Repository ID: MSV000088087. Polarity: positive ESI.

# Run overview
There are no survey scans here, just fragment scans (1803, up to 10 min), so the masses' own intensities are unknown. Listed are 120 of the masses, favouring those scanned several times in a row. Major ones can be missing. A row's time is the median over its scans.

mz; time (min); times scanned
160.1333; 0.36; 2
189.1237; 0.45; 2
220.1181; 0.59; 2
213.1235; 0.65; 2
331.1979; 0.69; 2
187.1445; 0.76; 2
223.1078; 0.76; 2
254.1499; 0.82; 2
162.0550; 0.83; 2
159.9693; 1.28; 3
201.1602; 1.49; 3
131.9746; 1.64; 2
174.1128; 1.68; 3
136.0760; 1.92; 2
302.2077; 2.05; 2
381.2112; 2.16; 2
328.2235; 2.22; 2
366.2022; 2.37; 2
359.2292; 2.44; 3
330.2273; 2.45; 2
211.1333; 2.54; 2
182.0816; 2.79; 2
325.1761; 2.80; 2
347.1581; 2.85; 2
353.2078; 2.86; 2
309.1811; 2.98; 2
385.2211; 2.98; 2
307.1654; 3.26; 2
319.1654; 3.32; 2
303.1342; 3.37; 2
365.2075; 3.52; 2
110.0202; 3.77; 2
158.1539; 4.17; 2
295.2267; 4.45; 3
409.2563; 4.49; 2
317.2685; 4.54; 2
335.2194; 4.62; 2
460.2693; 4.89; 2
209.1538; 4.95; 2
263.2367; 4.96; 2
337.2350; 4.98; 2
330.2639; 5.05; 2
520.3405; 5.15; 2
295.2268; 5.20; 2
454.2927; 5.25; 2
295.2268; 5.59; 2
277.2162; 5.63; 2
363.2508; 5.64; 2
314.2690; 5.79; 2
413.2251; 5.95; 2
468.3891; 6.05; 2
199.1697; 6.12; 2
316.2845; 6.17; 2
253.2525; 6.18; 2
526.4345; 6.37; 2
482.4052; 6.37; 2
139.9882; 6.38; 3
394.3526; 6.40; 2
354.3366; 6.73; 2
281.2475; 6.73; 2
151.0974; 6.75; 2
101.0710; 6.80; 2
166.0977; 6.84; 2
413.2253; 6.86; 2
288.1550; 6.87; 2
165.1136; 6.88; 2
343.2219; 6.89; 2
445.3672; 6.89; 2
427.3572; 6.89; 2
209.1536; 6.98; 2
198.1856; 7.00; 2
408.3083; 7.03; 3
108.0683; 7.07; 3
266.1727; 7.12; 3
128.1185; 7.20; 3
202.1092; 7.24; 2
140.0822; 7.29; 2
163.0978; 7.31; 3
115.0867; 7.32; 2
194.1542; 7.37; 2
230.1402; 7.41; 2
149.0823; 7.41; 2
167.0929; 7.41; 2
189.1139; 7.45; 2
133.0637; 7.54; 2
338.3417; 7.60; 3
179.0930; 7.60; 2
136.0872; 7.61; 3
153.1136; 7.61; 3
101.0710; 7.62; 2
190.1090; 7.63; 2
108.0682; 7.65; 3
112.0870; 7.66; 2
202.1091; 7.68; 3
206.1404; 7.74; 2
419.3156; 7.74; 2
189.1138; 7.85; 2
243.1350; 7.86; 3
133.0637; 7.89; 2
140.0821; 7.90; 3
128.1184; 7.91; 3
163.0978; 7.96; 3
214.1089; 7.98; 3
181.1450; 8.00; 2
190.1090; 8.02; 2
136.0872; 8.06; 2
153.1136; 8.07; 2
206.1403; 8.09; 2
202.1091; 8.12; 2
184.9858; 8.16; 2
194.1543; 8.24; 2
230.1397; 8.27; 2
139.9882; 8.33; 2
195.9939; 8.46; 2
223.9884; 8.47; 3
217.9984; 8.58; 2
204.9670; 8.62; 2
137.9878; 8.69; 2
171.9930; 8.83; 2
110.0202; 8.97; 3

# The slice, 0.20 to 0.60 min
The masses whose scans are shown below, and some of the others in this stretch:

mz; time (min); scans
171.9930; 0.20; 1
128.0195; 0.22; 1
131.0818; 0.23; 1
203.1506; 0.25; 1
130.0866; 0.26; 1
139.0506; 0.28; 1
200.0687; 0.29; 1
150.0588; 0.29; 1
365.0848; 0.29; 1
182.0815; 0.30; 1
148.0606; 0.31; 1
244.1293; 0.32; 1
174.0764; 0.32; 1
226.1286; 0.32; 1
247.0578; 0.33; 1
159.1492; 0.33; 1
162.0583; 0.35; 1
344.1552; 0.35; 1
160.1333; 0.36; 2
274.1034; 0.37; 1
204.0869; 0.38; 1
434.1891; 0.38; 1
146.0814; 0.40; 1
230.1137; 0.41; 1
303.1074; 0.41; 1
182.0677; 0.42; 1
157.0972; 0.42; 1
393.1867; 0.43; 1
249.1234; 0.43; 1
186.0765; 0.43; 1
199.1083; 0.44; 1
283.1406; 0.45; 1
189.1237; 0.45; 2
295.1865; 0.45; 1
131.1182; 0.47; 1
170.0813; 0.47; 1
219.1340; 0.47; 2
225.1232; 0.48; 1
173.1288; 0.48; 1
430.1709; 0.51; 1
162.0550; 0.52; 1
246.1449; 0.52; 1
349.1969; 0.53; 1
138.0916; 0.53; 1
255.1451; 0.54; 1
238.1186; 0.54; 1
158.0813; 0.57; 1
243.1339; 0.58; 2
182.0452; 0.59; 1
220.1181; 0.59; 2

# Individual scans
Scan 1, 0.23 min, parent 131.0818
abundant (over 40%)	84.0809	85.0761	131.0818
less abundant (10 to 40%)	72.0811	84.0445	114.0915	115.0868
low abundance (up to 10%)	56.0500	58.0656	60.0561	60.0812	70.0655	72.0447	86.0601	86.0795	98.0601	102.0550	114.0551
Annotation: C5H11N2O2+; most likely C5H10N2O2 as [M+H]+. No structure assigned.
Annotated peaks: 131.0818 C5H11N2O2+ (precursor); 86.0601 C4H8NO+ loss of CH3NO; 85.0761 C4H9N2+ loss of CH2O2; 84.0445 C4H6NO+ loss of CH5NO; 72.0811 C4H10N+ loss of CHNO2; 70.0655 C4H8N+ loss of CH3NO2; 58.0656 C3H8N+ loss of C2H3NO2
Ranked candidates for C5H10N2O2 [M+H]+: piperazine-2-carboxylic acid, O=C(O)C1CNCCN1 7%; O=C(O)C1CCCNN1 6%; 1-amino-l-proline, NN1CCCC1C(=O)O 4%; 2-methylimidazolidine-4-carboxylic acid, CC1NCC(C(=O)O)N1 3%; other 80%

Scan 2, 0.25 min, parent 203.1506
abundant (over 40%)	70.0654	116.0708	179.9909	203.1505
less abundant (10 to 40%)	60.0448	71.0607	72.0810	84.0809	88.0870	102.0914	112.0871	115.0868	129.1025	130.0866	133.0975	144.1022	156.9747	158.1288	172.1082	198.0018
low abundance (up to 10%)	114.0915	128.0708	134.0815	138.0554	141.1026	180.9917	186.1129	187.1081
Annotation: [M+H]+ of C8H18N4O2, probably Symmetric dimethylarginine, CN=C(NC)NCCCC(N)C(=O)O.
Annotated peaks: 203.1505 C8H19N4O2+ (precursor); 172.1082 C7H14N3O2+ loss of CH5N; 158.1288 C7H16N3O+ loss of CH3NO; 144.1022 C7H14NO2+ loss of CH5N3; 141.1026 C7H13N2O+ loss of CH6N2O; 133.0975 C5H13N2O2+ from *NCCCC(N)C(=O)O; 130.0866 C6H12NO2+ loss of C2H7N3; 129.1025 C6H13N2O+ loss of C2H6N2O; 128.0708 C6H10NO2+ loss of C2H9N3; 116.0708 C5H10NO2+ from *CCCC(N)C(=O)O; 115.0868 C5H11N2O+ loss of C3H8N2O; 114.0915 C6H12NO+ loss of C2H7N3O; 112.0871 C5H10N3+ loss of C3H9NO2; 102.0914 C5H12NO+; 88.0870 C3H10N3+; 84.0809 C5H10N+; 72.0810 C4H10N+; 71.0607 C3H7N2+; 70.0654 C4H8N+; 60.0448 C2H6NO+
Ranked candidates for C8H18N4O2 [M+H]+: Symmetric dimethylarginine, CN=C(NC)NCCCC(N)C(=O)O 80%; other 20%

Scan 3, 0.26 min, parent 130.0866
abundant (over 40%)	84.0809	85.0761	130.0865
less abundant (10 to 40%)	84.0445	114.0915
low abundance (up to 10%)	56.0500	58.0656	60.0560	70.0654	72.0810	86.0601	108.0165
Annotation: C6H12NO2+; most likely C6H11NO2 as [M+H]+. No structure assigned. Class: Carboxylic acids and derivatives.
Annotated peaks: 130.0865 C6H12NO2+ (precursor); 84.0809 C5H10N+ loss of CH2O2; 84.0445 C4H6NO+ loss of C2H6O; 70.0654 C4H8N+ loss of C2H4O2
Ranked candidates for C6H11NO2 [M+H]+: Pipecolic acid, O=C(O)C1CCCCN1 29%; other 71%

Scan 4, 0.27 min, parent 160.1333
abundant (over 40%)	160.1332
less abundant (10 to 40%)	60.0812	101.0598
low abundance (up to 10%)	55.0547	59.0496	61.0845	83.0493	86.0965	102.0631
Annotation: Composition C8H18NO2+; not identified further.
Annotated peaks: 160.1332 C8H18NO2+ (precursor); 101.0598 C5H9O2+ loss of C3H9N; 83.0493 C5H7O+; 60.0812 C3H10N+; 55.0547 C4H7+

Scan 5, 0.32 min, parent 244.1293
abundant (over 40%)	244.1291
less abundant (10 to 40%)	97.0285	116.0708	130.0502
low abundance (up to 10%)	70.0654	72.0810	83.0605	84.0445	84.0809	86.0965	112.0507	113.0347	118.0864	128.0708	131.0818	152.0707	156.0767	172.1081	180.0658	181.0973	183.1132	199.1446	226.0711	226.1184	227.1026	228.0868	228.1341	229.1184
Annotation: C10H18N3O4+; most likely C10H17N3O4 as [M+H]+. No structure assigned.
Annotated peaks: 244.1291 C10H18N3O4+ (precursor); 227.1026 C10H15N2O4+ loss of NH3; 226.1184 C10H16N3O3+ loss of H2O; 183.1132 C9H15N2O2+ loss of CH3NO2; 181.0973 C9H13N2O2+ loss of CH5NO2; 180.0658 C9H10NO3+; 172.1081 C7H14N3O2+ loss of C3H4O2; 156.0767 C6H10N3O2+ loss of C4H8O2; 152.0707 C8H10NO2+ loss of C2H8N2O2; 131.0818 C5H11N2O2+; 130.0502 C5H8NO3+; 128.0708 C6H10NO2+; 118.0864 C5H12NO2+; 116.0708 C5H10NO2+; 113.0347 C4H5N2O2+; 112.0507 C4H6N3O+; 97.0285 C5H5O2+; 86.0965 C5H12N+; 84.0809 C5H10N+; 84.0445 C4H6NO+; 83.0605 C4H7N2+; 72.0810 C4H10N+; 70.0654 C4H8N+
Ranked candidates for C10H17N3O4 [M+H]+: glutaminylproline, NC(=O)CCC(N)C(=O)N1CCCC1C(=O)O 6%; Pro-Gln, NC(=O)CCC(NC(=O)C1CCCN1)C(=O)O 5%; other 89%

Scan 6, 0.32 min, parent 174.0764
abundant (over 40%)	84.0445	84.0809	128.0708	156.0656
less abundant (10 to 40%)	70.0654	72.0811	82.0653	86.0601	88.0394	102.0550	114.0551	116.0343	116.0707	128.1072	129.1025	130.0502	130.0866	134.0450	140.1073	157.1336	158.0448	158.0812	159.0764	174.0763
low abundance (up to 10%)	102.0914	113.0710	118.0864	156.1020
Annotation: C7H12NO4+; most likely C7H11NO4 as [M+H]+. No structure assigned.
Annotated peaks: 174.0763 C7H12NO4+ (precursor); 158.0448 C6H8NO4+ loss of CH4; 156.0656 C7H10NO3+ loss of H2O; 134.0450 C4H8NO4+ loss of C3H4; 130.0866 C6H12NO2+ loss of CO2; 130.0502 C5H8NO3+ loss of C2H4O; 128.0708 C6H10NO2+ loss of CH2O2; 118.0864 C5H12NO2+ loss of C2O2; 116.0707 C5H10NO2+ loss of C2H2O2; 116.0343 C4H6NO3+ loss of C3H6O; 114.0551 C5H8NO2+ loss of C2H4O2; 102.0914 C5H12NO+ loss of C2O3; 102.0550 C4H8NO2+ loss of C3H4O2; 88.0394 C3H6NO2+ loss of C4H6O2; 86.0601 C4H8NO+ loss of C3H4O3; 84.0809 C5H10N+ loss of C2H2O4; 84.0445 C4H6NO+ loss of C3H6O3; 82.0653 C5H8N+ loss of C2H4O4; 72.0811 C4H10N+; 70.0654 C4H8N+

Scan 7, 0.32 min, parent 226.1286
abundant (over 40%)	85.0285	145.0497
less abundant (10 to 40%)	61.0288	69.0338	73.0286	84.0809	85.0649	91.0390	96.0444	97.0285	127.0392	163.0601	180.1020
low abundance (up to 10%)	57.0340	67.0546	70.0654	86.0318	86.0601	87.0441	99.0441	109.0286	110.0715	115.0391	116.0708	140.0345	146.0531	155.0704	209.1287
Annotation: Composition C8H20NO6+; not identified further. Class: Organooxygen compounds.
Annotated peaks: 163.0601 C6H11O5+; 145.0497 C6H9O4+; 127.0392 C6H7O3+; 115.0391 C5H7O3+; 109.0286 C6H5O2+; 99.0441 C5H7O2+; 97.0285 C5H5O2+; 91.0390 C3H7O3+; 87.0441 C4H7O2+; 85.0649 C5H9O+; 85.0285 C4H5O2+; 73.0286 C3H5O2+; 69.0338 C4H5O+; 67.0546 C5H7+; 61.0288 C2H5O2+; 57.0340 C3H5O+

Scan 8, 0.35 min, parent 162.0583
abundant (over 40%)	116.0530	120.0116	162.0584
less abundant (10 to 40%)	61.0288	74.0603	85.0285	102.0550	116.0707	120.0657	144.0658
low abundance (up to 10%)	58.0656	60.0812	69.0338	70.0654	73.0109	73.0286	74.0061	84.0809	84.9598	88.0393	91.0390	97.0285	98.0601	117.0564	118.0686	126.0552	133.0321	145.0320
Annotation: C6H12NO2S+; most likely C6H11NO2S as [M+H]+. No structure assigned.
Annotated peaks: 162.0584 C6H12NO2S+ (precursor); 145.0320 C6H9O2S+ loss of NH3; 133.0321 C5H9O2S+ loss of CH3N; 126.0552 C6H8NO2+; 120.0116 C3H6NO2S+ loss of C3H6; 118.0686 C5H12NS+ loss of CO2; 116.0707 C5H10NO2+ loss of CH2S; 116.0530 C5H10NS+ loss of CH2O2; 102.0550 C4H8NO2+ loss of C2H4S; 98.0601 C5H8NO+ loss of CH4OS; 97.0285 C5H5O2+; 88.0393 C3H6NO2+ loss of C3H6S; 85.0285 C4H5O2+ loss of C2H7NS; 74.0603 C3H8NO+ loss of C3H4OS; 74.0061 C2H4NS+ loss of C4H8O2; 73.0286 C3H5O2+ loss of C3H7NS; 73.0109 C3H5S+ loss of C3H7NO2; 70.0654 C4H8N+ loss of C2H4O2S; 69.0338 C4H5O+ loss of C2H7NOS; 61.0288 C2H5O2+; 58.0656 C3H8N+
Ranked candidates for C6H11NO2S [M+H]+: S-allyl-L-cysteine, C=CCSCC(N)C(=O)O 31%; 6-methylthiomorpholine-3-carboxylic acid, CC1CNC(C(=O)O)CS1 4%; other 65%

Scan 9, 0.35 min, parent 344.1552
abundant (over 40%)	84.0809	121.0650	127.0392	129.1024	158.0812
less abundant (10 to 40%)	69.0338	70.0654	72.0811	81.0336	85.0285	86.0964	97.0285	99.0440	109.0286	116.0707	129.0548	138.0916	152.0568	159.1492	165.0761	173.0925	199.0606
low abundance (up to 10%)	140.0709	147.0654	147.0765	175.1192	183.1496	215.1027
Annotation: Composition C12H26NO10+; not identified further.
Annotated peaks: 199.0606 C9H11O5+; 165.0761 C6H13O5+; 158.0812 C7H12NO3+; 147.0654 C6H11O4+; 129.0548 C6H9O3+; 127.0392 C6H7O3+; 121.0650 C8H9O+; 109.0286 C6H5O2+; 99.0440 C5H7O2+; 97.0285 C5H5O2+; 85.0285 C4H5O2+; 81.0336 C5H5O+; 69.0338 C4H5O+

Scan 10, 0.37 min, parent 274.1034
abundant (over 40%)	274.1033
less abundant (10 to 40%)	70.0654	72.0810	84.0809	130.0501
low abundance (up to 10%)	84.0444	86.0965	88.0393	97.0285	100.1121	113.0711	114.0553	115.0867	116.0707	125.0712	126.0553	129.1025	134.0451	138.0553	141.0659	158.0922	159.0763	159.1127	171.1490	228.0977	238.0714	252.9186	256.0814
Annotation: C10H16N3O6+; most likely C10H15N3O6 as [M+H]+. No structure assigned.
Annotated peaks: 274.1033 C10H16N3O6+ (precursor); 228.0977 C9H14N3O4+ loss of CH2O2; 159.1127 C7H15N2O2+; 159.0763 C6H11N2O3+; 158.0922 C6H12N3O2+; 141.0659 C6H9N2O2+; 138.0553 C7H8NO2+; 134.0451 C4H8NO4+; 130.0501 C5H8NO3+; 129.1025 C6H13N2O+; 126.0553 C6H8NO2+; 125.0712 C6H9N2O+; 116.0707 C5H10NO2+; 115.0867 C5H11N2O+; 114.0553 C5H8NO2+; 113.0711 C5H9N2O+; 100.1121 C6H14N+; 97.0285 C5H5O2+; 88.0393 C3H6NO2+; 86.0965 C5H12N+; 84.0809 C5H10N+; 84.0444 C4H6NO+; 72.0810 C4H10N+; 70.0654 C4H8N+

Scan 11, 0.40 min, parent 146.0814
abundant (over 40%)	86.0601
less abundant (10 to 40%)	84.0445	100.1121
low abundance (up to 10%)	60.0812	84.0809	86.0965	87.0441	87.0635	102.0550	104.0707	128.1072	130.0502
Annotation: Level 3: C6H11NO3 | [M+H]+ | 4-acetamidobutanoate or isomer | CC(=O)NCCCC(=O)O.
Annotated peaks: 104.0707 C4H10NO2+ loss of C2H2O; 87.0441 C4H7O2+ loss of C2H5NO; 86.0601 C4H8NO+ loss of C2H4O2; 84.0809 C5H10N+ loss of CH2O3

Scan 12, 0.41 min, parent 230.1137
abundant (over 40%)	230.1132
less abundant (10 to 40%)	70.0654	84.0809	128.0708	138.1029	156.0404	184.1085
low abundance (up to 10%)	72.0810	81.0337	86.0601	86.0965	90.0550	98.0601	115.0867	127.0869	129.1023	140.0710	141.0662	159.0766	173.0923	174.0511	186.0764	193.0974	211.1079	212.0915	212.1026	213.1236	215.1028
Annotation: C9H16N3O4+; most likely C9H15N3O4 as [M+H]+. No structure assigned.
Annotated peaks: 230.1132 C9H16N3O4+ (precursor); 212.1026 C9H14N3O3+ loss of H2O; 186.0764 C8H12NO4+ loss of CH4N2; 184.1085 C8H14N3O2+ loss of CH2O2; 174.0511 C5H8N3O4+ loss of C4H8; 173.0923 C7H13N2O3+ loss of C2H3NO; 159.0766 C6H11N2O3+ loss of C3H5NO; 156.0404 C5H6N3O3+ loss of C4H10O; 141.0662 C6H9N2O2+ loss of C3H7NO2; 140.0710 C7H10NO2+ loss of C2H6N2O2; 138.1029 C7H12N3+ loss of C2H4O4; 129.1023 C6H13N2O+; 128.0708 C6H10NO2+; 127.0869 C6H11N2O+; 115.0867 C5H11N2O+; 98.0601 C5H8NO+; 90.0550 C3H8NO2+; 86.0965 C5H12N+; 86.0601 C4H8NO+; 84.0809 C5H10N+; 81.0337 C5H5O+; 72.0810 C4H10N+; 70.0654 C4H8N+

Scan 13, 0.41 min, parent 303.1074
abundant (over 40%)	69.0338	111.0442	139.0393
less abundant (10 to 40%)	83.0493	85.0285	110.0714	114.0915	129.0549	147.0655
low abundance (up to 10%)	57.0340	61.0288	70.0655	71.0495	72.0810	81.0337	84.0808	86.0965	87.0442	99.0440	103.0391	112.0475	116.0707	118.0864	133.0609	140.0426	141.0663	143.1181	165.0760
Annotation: C13H19O8+; most likely C13H18O8 as [M+H]+. No structure assigned.
Annotated peaks: 165.0760 C6H13O5+; 147.0655 C6H11O4+; 139.0393 C7H7O3+; 129.0549 C6H9O3+; 111.0442 C6H7O2+; 103.0391 C4H7O3+; 99.0440 C5H7O2+; 87.0442 C4H7O2+; 85.0285 C4H5O2+; 83.0493 C5H7O+; 81.0337 C5H5O+; 71.0495 C4H7O+; 69.0338 C4H5O+; 61.0288 C2H5O2+; 57.0340 C3H5O+
Ranked candidates for C13H18O8 [M+H]+: Cc1occ(CO)c1C(=O)OC1OC(C)C(O)C(O)C1O 15%; other 85%

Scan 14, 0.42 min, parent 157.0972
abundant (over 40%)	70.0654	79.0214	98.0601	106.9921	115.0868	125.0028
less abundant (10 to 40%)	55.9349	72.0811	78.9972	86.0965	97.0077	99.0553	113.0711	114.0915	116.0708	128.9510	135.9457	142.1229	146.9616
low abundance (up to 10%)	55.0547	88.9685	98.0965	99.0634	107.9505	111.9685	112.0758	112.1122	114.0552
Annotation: Ion formula probably C7H13N2O2+.
Annotated peaks: 116.0708 C5H10NO2+ loss of C2H3N; 115.0868 C5H11N2O+ loss of C2H2O; 114.0915 C6H12NO+ loss of HNCO; 114.0552 C5H8NO2+ loss of C2H5N; 113.0711 C5H9N2O+ loss of C2H4O; 112.0758 C6H10NO+ loss of CH3NO; 99.0553 C4H7N2O+ loss of C3H6O; 98.0965 C6H12N+ loss of CHNO2; 98.0601 C5H8NO+ loss of C2H5NO; 86.0965 C5H12N+ loss of C2HNO2; 72.0811 C4H10N+ loss of C3H3NO2; 70.0654 C4H8N+ loss of C3H5NO2; 55.0547 C4H7+

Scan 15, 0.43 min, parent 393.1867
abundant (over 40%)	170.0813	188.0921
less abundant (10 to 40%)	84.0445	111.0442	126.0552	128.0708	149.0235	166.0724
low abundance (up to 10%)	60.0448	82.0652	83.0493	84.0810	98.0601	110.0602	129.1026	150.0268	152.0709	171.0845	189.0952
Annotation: C16H29N2O9+; most likely C16H28N2O9 as [M+H]+. No structure assigned.
Annotated peaks: 188.0921 C8H14NO4+; 170.0813 C8H12NO3+; 152.0709 C8H10NO2+; 149.0235 C8H5O3+; 128.0708 C6H10NO2+; 126.0552 C6H8NO2+; 111.0442 C6H7O2+; 110.0602 C6H8NO+; 84.0445 C4H6NO+; 83.0493 C5H7O+; 60.0448 C2H6NO+
Ranked candidates for C16H28N2O9 [M+H]+: CC(=O)NC1C(O)C(C)OC(OC2C(O)C(C)OC(O)C2NC(C)=O)C1O (in silico) 11%; alpha-FucpNAc-(1->3)-FucpNAc, CC(=O)NC1C(OC2C(O)C(C)OC(O)C2NC(C)=O)OC(C)C(O)C1O 3%; other 86%

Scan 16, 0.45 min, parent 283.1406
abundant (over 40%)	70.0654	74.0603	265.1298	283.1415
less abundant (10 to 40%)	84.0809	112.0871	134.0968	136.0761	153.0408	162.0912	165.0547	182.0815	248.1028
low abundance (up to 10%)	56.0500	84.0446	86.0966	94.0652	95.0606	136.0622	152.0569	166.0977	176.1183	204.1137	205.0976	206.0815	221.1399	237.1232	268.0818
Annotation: Ion formula probably C12H19N4O4+. This scan alone may not settle the call.
Annotated peaks: 283.1415 C12H19N4O4+ (precursor); 265.1298 C12H17N4O3+ loss of H2O; 248.1028 C12H14N3O3+ loss of H2O + NH3; 221.1399 C11H17N4O+ loss of CH2O3; 206.0815 C11H12NO3+ loss of CH7N3O; 205.0976 C11H13N2O2+ loss of CH6N2O2; 204.1137 C11H14N3O+ loss of CH5NO3; 182.0815 C9H12NO3+; 176.1183 C10H14N3+; 166.0977 C8H12N3O+; 165.0547 C9H9O3+; 162.0912 C10H12NO+; 153.0408 C5H5N4O2+; 136.0761 C8H10NO+; 134.0968 C9H12N+; 112.0871 C5H10N3+; 95.0606 C5H7N2+; 94.0652 C6H8N+; 86.0966 C5H12N+; 84.0809 C5H10N+; 84.0446 C4H6NO+; 74.0603 C3H8NO+; 70.0654 C4H8N+; 56.0500 C3H6N+

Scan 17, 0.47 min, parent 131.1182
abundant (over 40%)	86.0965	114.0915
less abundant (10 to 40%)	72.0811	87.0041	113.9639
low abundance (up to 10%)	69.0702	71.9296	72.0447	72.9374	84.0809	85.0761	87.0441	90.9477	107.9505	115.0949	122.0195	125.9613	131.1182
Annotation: Composition C6H15N2O+; not identified further. May be an in-source fragment.
Annotated peaks: 131.1182 C6H15N2O+ (precursor); 114.0915 C6H12NO+ loss of NH3; 86.0965 C5H12N+ loss of CH3NO; 85.0761 C4H9N2+ loss of C2H6O; 84.0809 C5H10N+ loss of CH5NO; 72.0811 C4H10N+ loss of C2H5NO; 72.0447 C3H6NO+ loss of C3H9N

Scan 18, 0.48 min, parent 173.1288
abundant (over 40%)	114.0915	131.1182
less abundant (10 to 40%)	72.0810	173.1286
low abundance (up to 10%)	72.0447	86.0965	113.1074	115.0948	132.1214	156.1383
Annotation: Level 2: N-(4-acetamidobutyl)acetamide | C8H16N2O2 | [M+H]+ | CC(=O)NCCCCNC(C)=O Stereochemistry is not determined.
Annotated peaks: 173.1286 C8H17N2O2+ (precursor); 131.1182 C6H15N2O+ loss of C2H2O; 114.0915 C6H12NO+ from *CCCCNC(C)=O; 113.1074 C6H13N2+ loss of C2H4O2; 86.0965 C5H12N+ loss of C3H5NO2; 72.0810 C4H10N+; 72.0447 C3H6NO+

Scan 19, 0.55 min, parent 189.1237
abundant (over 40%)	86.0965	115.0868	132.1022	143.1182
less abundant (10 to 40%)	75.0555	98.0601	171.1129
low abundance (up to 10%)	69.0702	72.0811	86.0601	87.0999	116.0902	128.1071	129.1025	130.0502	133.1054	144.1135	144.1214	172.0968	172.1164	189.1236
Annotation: C8H16N2O3, [M+H]+: Gly-Leu or an isomer (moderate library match). C(C(C)C)C(NC(=O)CN)C(=O)O Alternative with the same formula: Gly-Ile (CCC(C)C(NC(=O)CN)C(=O)O).
Annotated peaks: 189.1236 C8H17N2O3+ (precursor); 171.1129 C8H15N2O2+ loss of H2O; 143.1182 C7H15N2O+ loss of CH2O2; 132.1022 C6H14NO2+ loss of C2H3NO; 86.0965 C5H12N+; 75.0555 C2H7N2O+

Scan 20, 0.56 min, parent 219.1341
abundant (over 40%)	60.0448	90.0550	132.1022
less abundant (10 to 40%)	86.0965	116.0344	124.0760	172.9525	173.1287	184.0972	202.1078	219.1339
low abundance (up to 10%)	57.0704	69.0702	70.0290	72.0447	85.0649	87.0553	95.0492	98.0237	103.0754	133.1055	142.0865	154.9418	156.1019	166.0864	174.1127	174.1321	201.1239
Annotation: C9H19N2O4+; most likely C9H18N2O4 as [M+H]+. No structure assigned.
Annotated peaks: 219.1339 C9H19N2O4+ (precursor); 202.1078 C9H16NO4+ loss of NH3; 201.1239 C9H17N2O3+ loss of H2O; 184.0972 C9H14NO3+ loss of H2O + NH3; 173.1287 C8H17N2O2+ loss of CH2O2; 142.0865 C7H12NO2+ loss of C2H7NO2; 132.1022 C6H14NO2+ loss of C3H5NO2; 124.0760 C7H10NO+; 116.0344 C4H6NO3+; 103.0754 C5H11O2+; 98.0237 C4H4NO2+; 95.0492 C6H7O+; 90.0550 C3H8NO2+; 86.0965 C5H12N+; 85.0649 C5H9O+; 72.0447 C3H6NO+; 60.0448 C2H6NO+
Ranked candidates for C9H18N2O4 [M+H]+: Pantothenamide, CC(C)(CO)C(O)C(=O)NCCC(N)=O 47%; CC(C)(CN)C(O)C(=O)NCCC(=O)O 4%; other 49%

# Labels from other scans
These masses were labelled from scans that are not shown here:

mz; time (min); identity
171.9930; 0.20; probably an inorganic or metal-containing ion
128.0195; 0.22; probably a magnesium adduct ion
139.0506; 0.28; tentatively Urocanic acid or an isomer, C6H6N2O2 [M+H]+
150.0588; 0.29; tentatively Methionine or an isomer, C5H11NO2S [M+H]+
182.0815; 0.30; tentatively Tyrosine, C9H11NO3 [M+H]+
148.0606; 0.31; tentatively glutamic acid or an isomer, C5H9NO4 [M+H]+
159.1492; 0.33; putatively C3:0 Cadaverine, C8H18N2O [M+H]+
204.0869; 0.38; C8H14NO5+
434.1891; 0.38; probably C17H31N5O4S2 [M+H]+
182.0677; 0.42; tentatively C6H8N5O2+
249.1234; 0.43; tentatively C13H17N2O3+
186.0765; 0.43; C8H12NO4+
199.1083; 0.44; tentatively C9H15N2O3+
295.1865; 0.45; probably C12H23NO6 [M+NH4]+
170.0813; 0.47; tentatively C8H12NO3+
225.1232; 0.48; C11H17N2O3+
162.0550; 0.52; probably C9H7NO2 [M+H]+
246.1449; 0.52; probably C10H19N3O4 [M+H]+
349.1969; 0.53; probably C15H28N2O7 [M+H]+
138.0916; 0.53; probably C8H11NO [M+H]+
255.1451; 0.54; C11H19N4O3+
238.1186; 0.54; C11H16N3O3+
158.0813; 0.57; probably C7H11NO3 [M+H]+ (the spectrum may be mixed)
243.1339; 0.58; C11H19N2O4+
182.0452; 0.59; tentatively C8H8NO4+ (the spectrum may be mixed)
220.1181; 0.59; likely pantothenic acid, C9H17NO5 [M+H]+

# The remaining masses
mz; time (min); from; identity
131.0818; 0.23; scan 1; probably C5H10N2O2 [M+H]+
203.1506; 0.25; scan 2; likely Symmetric dimethylarginine, C8H18N4O2 [M+H]+
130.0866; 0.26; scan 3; probably C6H11NO2 [M+H]+
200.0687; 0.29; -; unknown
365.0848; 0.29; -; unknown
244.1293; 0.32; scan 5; probably C10H17N3O4 [M+H]+
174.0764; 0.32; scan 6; probably C7H11NO4 [M+H]+
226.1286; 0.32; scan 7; C8H20NO6+
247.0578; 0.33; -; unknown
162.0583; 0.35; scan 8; probably C6H11NO2S [M+H]+
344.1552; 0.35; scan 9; C12H26NO10+
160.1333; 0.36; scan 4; C8H18NO2+
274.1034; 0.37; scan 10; probably C10H15N3O6 [M+H]+
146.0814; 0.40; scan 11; tentatively 4-acetamidobutanoate or an isomer, C6H11NO3 [M+H]+
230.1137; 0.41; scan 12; probably C9H15N3O4 [M+H]+
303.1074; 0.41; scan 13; probably C13H18O8 [M+H]+
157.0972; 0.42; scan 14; tentatively C7H13N2O2+
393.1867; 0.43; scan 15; probably C16H28N2O9 [M+H]+
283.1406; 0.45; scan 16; tentatively C12H19N4O4+
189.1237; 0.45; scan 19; tentatively Gly-Leu or an isomer, C8H16N2O3 [M+H]+
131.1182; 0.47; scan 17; C6H15N2O+
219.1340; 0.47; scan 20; probably C9H18N2O4 [M+H]+
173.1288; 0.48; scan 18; putatively N-(4-acetamidobutyl)acetamide, C8H16N2O2 [M+H]+
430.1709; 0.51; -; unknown